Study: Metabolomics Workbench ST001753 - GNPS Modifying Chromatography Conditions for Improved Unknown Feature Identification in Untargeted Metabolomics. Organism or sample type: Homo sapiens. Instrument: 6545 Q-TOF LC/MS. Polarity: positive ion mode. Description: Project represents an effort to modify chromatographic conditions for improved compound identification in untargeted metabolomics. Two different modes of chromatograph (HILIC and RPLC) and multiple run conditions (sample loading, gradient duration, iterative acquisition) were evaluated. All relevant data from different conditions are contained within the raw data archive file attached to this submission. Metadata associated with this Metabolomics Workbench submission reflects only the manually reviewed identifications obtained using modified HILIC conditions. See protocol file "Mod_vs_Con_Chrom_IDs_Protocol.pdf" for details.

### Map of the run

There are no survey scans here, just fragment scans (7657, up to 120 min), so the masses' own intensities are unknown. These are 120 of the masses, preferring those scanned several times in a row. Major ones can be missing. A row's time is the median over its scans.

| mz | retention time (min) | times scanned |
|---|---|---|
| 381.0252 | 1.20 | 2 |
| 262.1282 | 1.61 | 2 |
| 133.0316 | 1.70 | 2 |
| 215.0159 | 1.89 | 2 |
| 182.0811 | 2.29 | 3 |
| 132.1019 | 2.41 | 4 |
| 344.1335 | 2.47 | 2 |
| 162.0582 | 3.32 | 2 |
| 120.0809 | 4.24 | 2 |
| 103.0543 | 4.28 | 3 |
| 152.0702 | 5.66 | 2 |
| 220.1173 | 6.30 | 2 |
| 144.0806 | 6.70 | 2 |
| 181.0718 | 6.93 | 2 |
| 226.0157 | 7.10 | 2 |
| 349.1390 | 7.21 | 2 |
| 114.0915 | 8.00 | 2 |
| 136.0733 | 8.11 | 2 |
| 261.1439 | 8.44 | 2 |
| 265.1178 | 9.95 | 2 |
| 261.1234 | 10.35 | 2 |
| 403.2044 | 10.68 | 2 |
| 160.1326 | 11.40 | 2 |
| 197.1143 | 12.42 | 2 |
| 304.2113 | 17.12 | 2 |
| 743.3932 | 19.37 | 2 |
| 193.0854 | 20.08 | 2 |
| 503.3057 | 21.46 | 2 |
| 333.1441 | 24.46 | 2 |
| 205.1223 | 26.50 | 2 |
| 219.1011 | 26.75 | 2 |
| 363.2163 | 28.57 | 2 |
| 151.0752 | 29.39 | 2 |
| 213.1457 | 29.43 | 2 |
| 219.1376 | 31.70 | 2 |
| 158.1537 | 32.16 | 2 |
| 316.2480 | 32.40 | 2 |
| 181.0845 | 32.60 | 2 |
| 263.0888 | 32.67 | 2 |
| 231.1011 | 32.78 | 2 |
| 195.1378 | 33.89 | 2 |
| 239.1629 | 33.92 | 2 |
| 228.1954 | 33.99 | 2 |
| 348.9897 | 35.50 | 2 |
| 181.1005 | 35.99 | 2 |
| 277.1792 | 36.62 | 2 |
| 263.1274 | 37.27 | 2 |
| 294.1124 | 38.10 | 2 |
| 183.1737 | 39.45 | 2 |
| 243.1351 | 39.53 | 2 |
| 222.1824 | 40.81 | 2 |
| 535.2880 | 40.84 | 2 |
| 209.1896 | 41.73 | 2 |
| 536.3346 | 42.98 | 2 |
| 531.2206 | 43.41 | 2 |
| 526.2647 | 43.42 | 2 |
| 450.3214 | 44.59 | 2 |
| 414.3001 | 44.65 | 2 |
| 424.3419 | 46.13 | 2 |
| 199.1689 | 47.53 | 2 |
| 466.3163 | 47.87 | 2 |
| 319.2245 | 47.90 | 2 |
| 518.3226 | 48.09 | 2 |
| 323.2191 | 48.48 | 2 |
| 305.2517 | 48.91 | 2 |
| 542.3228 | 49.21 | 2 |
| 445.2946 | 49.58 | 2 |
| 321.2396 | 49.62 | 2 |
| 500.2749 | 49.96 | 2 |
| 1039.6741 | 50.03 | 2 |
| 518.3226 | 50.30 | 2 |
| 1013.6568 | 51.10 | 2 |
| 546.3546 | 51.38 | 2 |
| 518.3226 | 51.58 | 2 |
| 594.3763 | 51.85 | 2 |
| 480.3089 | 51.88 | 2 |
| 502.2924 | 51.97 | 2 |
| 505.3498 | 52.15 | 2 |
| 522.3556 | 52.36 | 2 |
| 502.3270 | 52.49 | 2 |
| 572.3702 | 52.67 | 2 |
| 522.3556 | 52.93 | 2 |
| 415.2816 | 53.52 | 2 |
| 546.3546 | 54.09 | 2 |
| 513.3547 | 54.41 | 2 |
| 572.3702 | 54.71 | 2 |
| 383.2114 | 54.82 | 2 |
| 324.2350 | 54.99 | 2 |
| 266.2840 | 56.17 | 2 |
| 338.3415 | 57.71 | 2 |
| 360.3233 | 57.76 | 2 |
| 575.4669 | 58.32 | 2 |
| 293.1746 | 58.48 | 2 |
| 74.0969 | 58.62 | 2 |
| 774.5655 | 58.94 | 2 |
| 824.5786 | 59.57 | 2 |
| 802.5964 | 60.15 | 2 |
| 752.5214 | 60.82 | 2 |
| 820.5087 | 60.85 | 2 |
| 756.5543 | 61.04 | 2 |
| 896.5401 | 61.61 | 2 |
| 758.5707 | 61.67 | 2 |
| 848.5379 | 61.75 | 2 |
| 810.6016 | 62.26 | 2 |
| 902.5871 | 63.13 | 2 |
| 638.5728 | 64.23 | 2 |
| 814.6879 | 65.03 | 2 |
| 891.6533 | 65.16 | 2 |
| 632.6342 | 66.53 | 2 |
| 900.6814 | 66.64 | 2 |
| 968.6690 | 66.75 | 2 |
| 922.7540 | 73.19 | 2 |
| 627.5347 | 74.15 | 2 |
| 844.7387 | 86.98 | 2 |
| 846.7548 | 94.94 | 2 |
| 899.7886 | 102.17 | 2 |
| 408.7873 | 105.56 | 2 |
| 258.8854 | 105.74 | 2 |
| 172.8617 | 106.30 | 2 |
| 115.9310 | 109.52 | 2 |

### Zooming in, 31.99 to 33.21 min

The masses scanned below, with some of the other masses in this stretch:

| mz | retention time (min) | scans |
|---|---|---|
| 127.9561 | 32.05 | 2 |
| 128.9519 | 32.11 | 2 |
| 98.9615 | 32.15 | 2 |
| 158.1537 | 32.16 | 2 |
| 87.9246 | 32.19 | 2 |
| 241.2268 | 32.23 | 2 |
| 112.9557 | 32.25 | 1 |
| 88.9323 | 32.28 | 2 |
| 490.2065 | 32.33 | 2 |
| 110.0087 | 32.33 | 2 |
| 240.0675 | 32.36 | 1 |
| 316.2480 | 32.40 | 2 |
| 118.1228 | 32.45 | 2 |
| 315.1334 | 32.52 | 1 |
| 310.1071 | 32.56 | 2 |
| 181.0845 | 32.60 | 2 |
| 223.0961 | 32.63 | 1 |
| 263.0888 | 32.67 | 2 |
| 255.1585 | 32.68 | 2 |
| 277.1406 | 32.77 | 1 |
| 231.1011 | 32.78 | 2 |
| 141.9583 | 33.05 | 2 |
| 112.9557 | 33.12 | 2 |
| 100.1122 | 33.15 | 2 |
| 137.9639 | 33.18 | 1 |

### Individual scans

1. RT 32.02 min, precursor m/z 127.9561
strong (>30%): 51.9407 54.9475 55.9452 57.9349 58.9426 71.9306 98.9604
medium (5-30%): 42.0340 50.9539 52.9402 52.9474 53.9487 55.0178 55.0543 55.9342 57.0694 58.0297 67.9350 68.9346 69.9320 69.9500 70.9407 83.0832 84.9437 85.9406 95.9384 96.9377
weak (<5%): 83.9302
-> Reads as inorganic or metal-containing ion. Confidence 0.80.

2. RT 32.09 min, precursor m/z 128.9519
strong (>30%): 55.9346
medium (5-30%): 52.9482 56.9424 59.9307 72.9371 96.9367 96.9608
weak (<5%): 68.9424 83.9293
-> Reads as inorganic or metal-containing ion. Confidence 0.80.

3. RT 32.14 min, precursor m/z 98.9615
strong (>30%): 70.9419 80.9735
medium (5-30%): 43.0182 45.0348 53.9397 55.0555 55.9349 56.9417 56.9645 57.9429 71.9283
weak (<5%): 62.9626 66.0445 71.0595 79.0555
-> Reads as inorganic or metal-containing ion. Confidence 0.80.

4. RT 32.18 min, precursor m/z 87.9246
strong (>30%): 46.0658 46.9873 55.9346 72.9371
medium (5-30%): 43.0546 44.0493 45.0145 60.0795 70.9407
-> No annotation.

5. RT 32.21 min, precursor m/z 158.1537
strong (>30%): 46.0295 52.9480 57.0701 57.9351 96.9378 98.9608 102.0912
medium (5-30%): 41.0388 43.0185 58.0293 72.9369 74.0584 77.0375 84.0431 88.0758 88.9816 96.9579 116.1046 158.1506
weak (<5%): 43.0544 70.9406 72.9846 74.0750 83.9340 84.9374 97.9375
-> C9H20NO+; most likely C9H19NO as [M+H]+. No structure assigned.

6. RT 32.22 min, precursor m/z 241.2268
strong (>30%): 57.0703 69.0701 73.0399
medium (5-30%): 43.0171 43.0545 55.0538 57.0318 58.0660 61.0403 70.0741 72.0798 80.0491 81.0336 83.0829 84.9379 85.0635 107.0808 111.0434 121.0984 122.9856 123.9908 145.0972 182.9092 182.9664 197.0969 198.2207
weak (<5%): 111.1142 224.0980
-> Best ion formula, uncertain: C14H29N2O+. Confidence 0.54.
Peak assignments: 198.2207 C13H28N+ (HNCO lost) | 81.0336 C5H5O+ | 80.0491 C5H6N+ | 73.0399 C2H5N2O+ | 72.0798 C4H10N+ | 69.0701 C5H9+ | 57.0703 C4H9+ | 55.0538 C4H7+ | 43.0545 C3H7+ | 43.0171 C2H3O+

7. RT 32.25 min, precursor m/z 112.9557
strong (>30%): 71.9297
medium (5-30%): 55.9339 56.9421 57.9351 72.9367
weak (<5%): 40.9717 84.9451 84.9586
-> Reads as inorganic or metal-containing ion. Confidence 0.80.

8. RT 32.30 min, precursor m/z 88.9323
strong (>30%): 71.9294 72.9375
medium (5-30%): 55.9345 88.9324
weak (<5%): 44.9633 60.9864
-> Reads as inorganic or metal-containing ion. Confidence 0.80.

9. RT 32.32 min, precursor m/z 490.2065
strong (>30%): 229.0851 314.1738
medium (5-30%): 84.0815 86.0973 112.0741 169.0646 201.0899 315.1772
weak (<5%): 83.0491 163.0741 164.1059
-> C25H32NO9+; most likely C25H31NO9 as [M+H]+. No structure assigned. Confidence 0.87.
Peak assignments: 314.1738 C19H24NO3+ | 229.0851 C14H13O3+ | 201.0899 C13H13O2+ | 169.0646 C12H9O+ | 84.0815 C5H10N+ | 83.0491 C5H7O+
Structure candidates for C25H31NO9 [M+H]+, most likely first: COc1cc(C=CC=CC=CC(=O)N2CCCCC2)ccc1OC1OC(C(=O)O)C(O)C(O)C1O (in silico), p=15% | something else, p=85%

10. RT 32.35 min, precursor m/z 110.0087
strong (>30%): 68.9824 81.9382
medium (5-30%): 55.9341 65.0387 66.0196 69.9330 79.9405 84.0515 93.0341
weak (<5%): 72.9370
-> Reads as inorganic or metal-containing ion. Confidence 0.80.

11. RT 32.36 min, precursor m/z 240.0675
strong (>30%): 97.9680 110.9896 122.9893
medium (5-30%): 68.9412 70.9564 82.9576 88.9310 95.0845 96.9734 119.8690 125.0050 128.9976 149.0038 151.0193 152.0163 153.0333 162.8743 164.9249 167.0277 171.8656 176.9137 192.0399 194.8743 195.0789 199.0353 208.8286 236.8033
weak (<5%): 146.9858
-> Neutral losses: C3H9NO2 to 149.0038. Low-mass fragments fit 95.0845 C7H11+.

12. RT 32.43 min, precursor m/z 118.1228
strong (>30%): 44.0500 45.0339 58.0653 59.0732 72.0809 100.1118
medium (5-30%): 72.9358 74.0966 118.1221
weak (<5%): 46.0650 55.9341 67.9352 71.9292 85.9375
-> [M+H]+ of C6H15NO, probably N,N-Diethylethanolamine, CCN(CC)CCO. Confidence 0.80. Likely class: Organonitrogen compounds.
Peak assignments: 118.1221 C6H16NO+ (precursor) | 100.1118 C6H14N+ (H2O lost) | 74.0966 C4H12N+ (C2H4O lost) | 72.0809 C4H10N+ (C2H6O lost) | 58.0653 C3H8N+ (C3H8O lost) | 46.0650 C2H8N+ (C4H8O lost) | 45.0339 C2H5O+ (C4H11N lost) | 44.0500 C2H6N+ (C4H10O lost)
Structure candidates for C6H15NO [M+H]+, most likely first: N,N-Diethylethanolamine, CCN(CC)CCO, p=80% | something else, p=20%

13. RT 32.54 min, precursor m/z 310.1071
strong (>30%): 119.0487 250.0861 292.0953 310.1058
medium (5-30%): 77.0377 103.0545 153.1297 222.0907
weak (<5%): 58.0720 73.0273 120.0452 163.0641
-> Tentatively O=C(O)CCc1nc(-c2ccc(O)cc2)c(-c2ccccc2)o1 or a related isomer (C18H15NO4, [M+H]+). Confidence 0.52.
Peak assignments: 310.1058 C18H16NO4+ (precursor) | 292.0953 C18H14NO3+ (H2O lost) | 250.0861 C16H12NO2+ (C2H4O2 lost) | 222.0907 C15H12NO+ (C3H4O3 lost) | 119.0487 C8H7O+ | 103.0545 C8H7+ | 77.0377 C6H5+ | 73.0273 C3H5O2+
Structure candidates for C18H15NO4 [M+H]+, most likely first: O=C(O)CCc1nc(-c2ccc(O)cc2)c(-c2ccccc2)o1, p=32% | O=C(O)CCc1nc(-c2ccccc2)c(-c2ccc(O)cc2)o1, p=11% | something else, p=57%

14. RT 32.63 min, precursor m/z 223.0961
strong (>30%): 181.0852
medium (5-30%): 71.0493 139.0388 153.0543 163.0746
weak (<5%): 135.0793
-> Composition C12H15O4+; not identified further. Confidence 1.00.
Peak assignments: 181.0852 C10H13O3+ (C2H2O lost) | 163.0746 C10H11O2+ (C2H4O2 lost) | 153.0543 C8H9O3+ (C4H6O lost) | 139.0388 C7H7O3+ (C5H8O lost) | 71.0493 C4H7O+

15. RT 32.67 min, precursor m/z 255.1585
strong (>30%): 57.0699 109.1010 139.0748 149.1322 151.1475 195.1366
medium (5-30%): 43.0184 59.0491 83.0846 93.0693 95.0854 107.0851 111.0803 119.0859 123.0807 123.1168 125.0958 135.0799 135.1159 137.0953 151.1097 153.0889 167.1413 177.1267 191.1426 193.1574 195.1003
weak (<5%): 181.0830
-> Composition C14H23O4+; not identified further. Confidence 0.99.
Peak assignments: 195.1366 C12H19O2+ (C2H4O2 lost) | 195.1003 C11H15O3+ (C3H8O lost) | 193.1574 C13H21O+ (CH2O3 lost) | 191.1426 C13H19O+ (CH2O2 + H2O lost) | 177.1267 C12H17O+ (C2H6O3 lost) | 151.1475 C11H19+ | 149.1322 C11H17+ | 139.0748 C8H11O2+ | 137.0953 C9H13O+ | 135.1159 C10H15+ | 135.0799 C9H11O+ | 125.0958 C8H13O+ | 123.1168 C9H15+ | 123.0807 C8H11O+ | 119.0859 C9H11+ | 111.0803 C7H11O+ | 109.1010 C8H13+ | 107.0851 C8H11+ | 95.0854 C7H11+ | 93.0693 C7H9+ | 83.0846 C6H11+ | 59.0491 C3H7O+ | 57.0699 C4H9+ | 43.0184 C2H3O+

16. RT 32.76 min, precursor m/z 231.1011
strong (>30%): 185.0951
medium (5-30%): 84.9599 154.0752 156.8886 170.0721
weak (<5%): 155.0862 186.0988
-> Best ion formula, uncertain: C14H15O3+. The call may need more than this one scan. Confidence 0.77.
Peak assignments: 185.0951 C13H13O+ (CH2O2 lost) | 170.0721 C12H10O+• | 155.0862 C12H11+ (C2H4O3 lost)

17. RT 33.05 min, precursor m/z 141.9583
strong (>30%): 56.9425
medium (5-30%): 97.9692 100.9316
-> Reads as inorganic or metal-containing ion. Confidence 0.80.

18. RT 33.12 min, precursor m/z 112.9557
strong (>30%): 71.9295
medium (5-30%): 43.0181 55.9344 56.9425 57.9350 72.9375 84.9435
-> Reads as inorganic or metal-containing ion. Confidence 0.80.

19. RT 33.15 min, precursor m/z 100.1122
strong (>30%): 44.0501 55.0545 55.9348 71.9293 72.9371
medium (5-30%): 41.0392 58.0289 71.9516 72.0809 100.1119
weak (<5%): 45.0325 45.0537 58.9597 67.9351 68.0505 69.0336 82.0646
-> C6H14N+; most likely C6H13N as [M+H]+. No structure assigned. Some main peaks are unassigned, so the spectrum may be mixed.

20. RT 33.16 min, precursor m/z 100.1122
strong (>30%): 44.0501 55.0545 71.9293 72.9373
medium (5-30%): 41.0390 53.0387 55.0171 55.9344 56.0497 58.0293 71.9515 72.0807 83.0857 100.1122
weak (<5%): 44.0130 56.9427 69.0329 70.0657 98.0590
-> C6H14N+; most likely C6H13N as [M+H]+. No structure assigned.

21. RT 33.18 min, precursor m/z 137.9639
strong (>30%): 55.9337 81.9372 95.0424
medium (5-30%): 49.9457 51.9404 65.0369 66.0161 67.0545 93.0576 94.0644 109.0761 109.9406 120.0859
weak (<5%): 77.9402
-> No annotation.

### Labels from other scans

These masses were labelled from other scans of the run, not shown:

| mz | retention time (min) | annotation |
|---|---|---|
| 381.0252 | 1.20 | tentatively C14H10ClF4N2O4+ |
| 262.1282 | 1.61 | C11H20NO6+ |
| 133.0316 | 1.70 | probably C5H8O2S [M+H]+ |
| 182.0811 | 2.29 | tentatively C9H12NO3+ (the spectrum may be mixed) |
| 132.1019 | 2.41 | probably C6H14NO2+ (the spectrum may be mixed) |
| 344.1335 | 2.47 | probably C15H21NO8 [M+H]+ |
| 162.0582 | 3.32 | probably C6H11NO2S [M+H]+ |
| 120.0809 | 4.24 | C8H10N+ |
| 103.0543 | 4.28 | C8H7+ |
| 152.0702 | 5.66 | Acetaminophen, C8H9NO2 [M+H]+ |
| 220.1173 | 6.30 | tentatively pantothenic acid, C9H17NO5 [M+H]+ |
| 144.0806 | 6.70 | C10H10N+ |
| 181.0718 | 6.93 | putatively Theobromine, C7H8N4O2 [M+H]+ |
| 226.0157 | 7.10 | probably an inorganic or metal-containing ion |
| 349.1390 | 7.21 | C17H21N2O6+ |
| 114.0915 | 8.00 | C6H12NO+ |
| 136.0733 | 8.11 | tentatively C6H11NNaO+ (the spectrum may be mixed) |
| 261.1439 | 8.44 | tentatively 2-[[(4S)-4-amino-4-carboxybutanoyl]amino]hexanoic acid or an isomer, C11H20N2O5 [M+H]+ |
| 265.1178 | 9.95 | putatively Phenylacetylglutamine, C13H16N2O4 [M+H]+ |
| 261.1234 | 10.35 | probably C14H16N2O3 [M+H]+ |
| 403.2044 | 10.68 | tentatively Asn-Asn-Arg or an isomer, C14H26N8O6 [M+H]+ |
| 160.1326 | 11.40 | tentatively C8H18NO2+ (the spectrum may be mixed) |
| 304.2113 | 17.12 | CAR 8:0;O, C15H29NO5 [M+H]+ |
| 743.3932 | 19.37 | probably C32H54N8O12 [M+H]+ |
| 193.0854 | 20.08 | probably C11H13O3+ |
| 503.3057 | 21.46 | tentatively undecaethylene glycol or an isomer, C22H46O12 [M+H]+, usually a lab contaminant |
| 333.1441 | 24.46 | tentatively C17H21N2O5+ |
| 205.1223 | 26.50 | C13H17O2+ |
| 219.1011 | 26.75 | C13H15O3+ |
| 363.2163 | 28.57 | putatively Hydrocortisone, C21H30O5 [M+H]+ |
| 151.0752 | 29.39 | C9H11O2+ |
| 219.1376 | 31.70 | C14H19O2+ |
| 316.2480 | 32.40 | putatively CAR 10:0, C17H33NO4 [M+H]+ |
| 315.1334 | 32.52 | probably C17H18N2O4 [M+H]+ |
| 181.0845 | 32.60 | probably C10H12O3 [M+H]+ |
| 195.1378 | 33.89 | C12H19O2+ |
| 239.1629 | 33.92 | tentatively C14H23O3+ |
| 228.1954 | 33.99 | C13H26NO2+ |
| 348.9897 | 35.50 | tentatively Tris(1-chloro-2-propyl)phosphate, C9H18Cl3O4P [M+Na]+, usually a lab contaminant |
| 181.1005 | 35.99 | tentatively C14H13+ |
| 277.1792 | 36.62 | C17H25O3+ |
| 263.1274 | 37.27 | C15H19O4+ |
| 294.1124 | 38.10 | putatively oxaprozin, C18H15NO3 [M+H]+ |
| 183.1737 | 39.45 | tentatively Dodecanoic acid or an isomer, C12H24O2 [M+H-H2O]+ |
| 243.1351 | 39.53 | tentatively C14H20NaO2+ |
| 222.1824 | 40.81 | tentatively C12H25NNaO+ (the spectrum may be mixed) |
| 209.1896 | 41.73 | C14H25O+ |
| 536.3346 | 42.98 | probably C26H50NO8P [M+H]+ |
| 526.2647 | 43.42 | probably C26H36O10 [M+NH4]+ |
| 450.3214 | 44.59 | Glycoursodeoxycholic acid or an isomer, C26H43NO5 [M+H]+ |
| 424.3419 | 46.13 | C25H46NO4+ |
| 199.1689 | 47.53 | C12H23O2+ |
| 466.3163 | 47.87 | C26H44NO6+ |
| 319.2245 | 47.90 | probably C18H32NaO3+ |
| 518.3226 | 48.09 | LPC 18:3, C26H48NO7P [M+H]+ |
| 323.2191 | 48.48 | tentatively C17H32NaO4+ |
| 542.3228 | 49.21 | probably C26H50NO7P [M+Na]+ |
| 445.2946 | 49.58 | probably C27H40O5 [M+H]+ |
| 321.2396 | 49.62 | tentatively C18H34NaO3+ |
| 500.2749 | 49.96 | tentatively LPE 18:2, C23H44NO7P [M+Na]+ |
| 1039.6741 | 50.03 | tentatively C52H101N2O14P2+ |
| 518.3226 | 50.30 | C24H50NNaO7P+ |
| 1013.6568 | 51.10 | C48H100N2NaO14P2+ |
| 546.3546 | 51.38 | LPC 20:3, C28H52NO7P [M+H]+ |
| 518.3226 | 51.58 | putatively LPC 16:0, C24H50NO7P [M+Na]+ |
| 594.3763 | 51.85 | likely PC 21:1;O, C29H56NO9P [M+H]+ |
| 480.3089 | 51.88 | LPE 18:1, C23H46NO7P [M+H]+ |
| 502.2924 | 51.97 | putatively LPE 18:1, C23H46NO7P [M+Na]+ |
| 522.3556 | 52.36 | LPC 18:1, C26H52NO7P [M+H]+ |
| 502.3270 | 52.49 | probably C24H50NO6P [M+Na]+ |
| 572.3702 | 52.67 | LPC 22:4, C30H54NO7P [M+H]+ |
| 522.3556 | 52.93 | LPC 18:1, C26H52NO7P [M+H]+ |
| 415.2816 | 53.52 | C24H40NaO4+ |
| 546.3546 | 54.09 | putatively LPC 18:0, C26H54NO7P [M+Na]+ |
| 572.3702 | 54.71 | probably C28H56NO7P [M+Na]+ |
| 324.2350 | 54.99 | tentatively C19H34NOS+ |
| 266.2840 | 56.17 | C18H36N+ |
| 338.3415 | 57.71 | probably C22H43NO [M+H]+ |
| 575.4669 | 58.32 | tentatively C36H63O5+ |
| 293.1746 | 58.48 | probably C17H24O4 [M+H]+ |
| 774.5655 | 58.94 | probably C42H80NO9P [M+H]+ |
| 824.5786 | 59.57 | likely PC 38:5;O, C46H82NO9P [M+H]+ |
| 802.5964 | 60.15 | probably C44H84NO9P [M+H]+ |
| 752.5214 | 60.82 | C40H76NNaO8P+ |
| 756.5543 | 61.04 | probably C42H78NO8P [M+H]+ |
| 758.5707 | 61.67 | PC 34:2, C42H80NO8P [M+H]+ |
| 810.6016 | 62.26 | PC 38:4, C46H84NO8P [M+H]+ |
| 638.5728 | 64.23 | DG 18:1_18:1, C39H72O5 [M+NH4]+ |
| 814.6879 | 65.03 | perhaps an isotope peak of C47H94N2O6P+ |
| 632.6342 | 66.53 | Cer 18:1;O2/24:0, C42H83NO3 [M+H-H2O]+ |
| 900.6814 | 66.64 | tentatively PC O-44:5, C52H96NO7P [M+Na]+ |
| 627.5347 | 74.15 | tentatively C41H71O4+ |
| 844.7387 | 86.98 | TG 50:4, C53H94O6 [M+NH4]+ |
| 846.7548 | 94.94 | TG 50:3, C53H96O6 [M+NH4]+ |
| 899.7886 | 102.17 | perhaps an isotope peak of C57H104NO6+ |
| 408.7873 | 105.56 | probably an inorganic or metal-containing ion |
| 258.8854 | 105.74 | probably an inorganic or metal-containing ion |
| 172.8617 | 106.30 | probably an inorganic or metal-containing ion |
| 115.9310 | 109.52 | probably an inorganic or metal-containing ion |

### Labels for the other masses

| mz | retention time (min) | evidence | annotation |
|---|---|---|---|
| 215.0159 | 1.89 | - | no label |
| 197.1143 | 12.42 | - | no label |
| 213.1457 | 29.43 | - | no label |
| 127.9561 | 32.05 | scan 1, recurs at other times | probably an inorganic or metal-containing ion (perhaps background, or a peak's tail) |
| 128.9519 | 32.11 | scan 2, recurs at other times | probably an inorganic or metal-containing ion (perhaps background, or a peak's tail) |
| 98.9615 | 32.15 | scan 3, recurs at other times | probably an inorganic or metal-containing ion (perhaps background, or a peak's tail) |
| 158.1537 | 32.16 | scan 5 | probably C9H19NO [M+H]+ |
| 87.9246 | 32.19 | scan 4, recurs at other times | no label (perhaps background, or a peak's tail) |
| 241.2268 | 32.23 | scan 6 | tentatively C14H29N2O+ |
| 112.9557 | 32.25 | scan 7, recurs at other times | probably an inorganic or metal-containing ion (perhaps background, or a peak's tail) |
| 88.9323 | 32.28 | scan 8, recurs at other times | probably an inorganic or metal-containing ion (perhaps background, or a peak's tail) |
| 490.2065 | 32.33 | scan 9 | probably C25H31NO9 [M+H]+ |
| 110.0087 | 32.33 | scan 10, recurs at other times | probably an inorganic or metal-containing ion (perhaps background, or a peak's tail) |
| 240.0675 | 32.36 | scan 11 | no label |
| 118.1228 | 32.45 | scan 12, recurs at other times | likely N,N-Diethylethanolamine, C6H15NO [M+H]+, usually a lab contaminant (perhaps background, or a peak's tail) |
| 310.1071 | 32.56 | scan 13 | tentatively O=C(O)CCc1nc(-c2ccc(O)cc2)c(-c2ccccc2)o1 or an isomer, C18H15NO4 [M+H]+ |
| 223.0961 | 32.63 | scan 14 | C12H15O4+ |
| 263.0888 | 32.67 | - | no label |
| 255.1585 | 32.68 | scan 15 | C14H23O4+ |
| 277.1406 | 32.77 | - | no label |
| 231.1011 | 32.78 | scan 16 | tentatively C14H15O3+ |
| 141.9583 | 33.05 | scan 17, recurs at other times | probably an inorganic or metal-containing ion (perhaps background, or a peak's tail) |
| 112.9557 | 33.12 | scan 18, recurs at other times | probably an inorganic or metal-containing ion (perhaps background, or a peak's tail) |
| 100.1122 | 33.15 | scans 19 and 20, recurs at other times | probably C6H13N [M+H]+ (the spectrum may be mixed) (perhaps background, or a peak's tail) |
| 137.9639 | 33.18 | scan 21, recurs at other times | no label (perhaps background, or a peak's tail) |
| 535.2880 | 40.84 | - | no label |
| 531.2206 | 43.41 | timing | probably [M+Na]+ of the molecule that gives 526.2647 (C26H36O10) |
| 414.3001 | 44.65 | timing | probably [M+H-2H2O]+ of the molecule that gives 450.3214 (Glycoursodeoxycholic acid or an isomer) |
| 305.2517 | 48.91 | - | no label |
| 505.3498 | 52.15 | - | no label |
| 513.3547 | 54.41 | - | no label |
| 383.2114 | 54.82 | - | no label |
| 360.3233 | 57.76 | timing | probably [M+Na]+ of the molecule that gives 338.3415 (C22H43NO) |
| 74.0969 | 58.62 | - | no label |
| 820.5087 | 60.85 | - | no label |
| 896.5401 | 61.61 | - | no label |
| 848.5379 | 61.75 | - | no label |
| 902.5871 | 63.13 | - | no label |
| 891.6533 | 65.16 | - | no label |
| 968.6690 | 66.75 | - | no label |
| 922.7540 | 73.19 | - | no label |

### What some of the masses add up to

- At 43.42 min, 2 masses probably come from one molecule, C26H36O10: 526.2647 [M+NH4]+ and 531.2206 [M+Na]+.
- At 44.59 min, 2 masses probably come from one molecule, Glycoursodeoxycholic acid or an isomer (C26H43NO5): 450.3214 [M+H]+ and 414.3001 [M+H-2H2O]+.
- At 57.71 min, 2 masses probably come from one molecule, C22H43NO: 338.3415 [M+H]+ and 360.3233 [M+Na]+.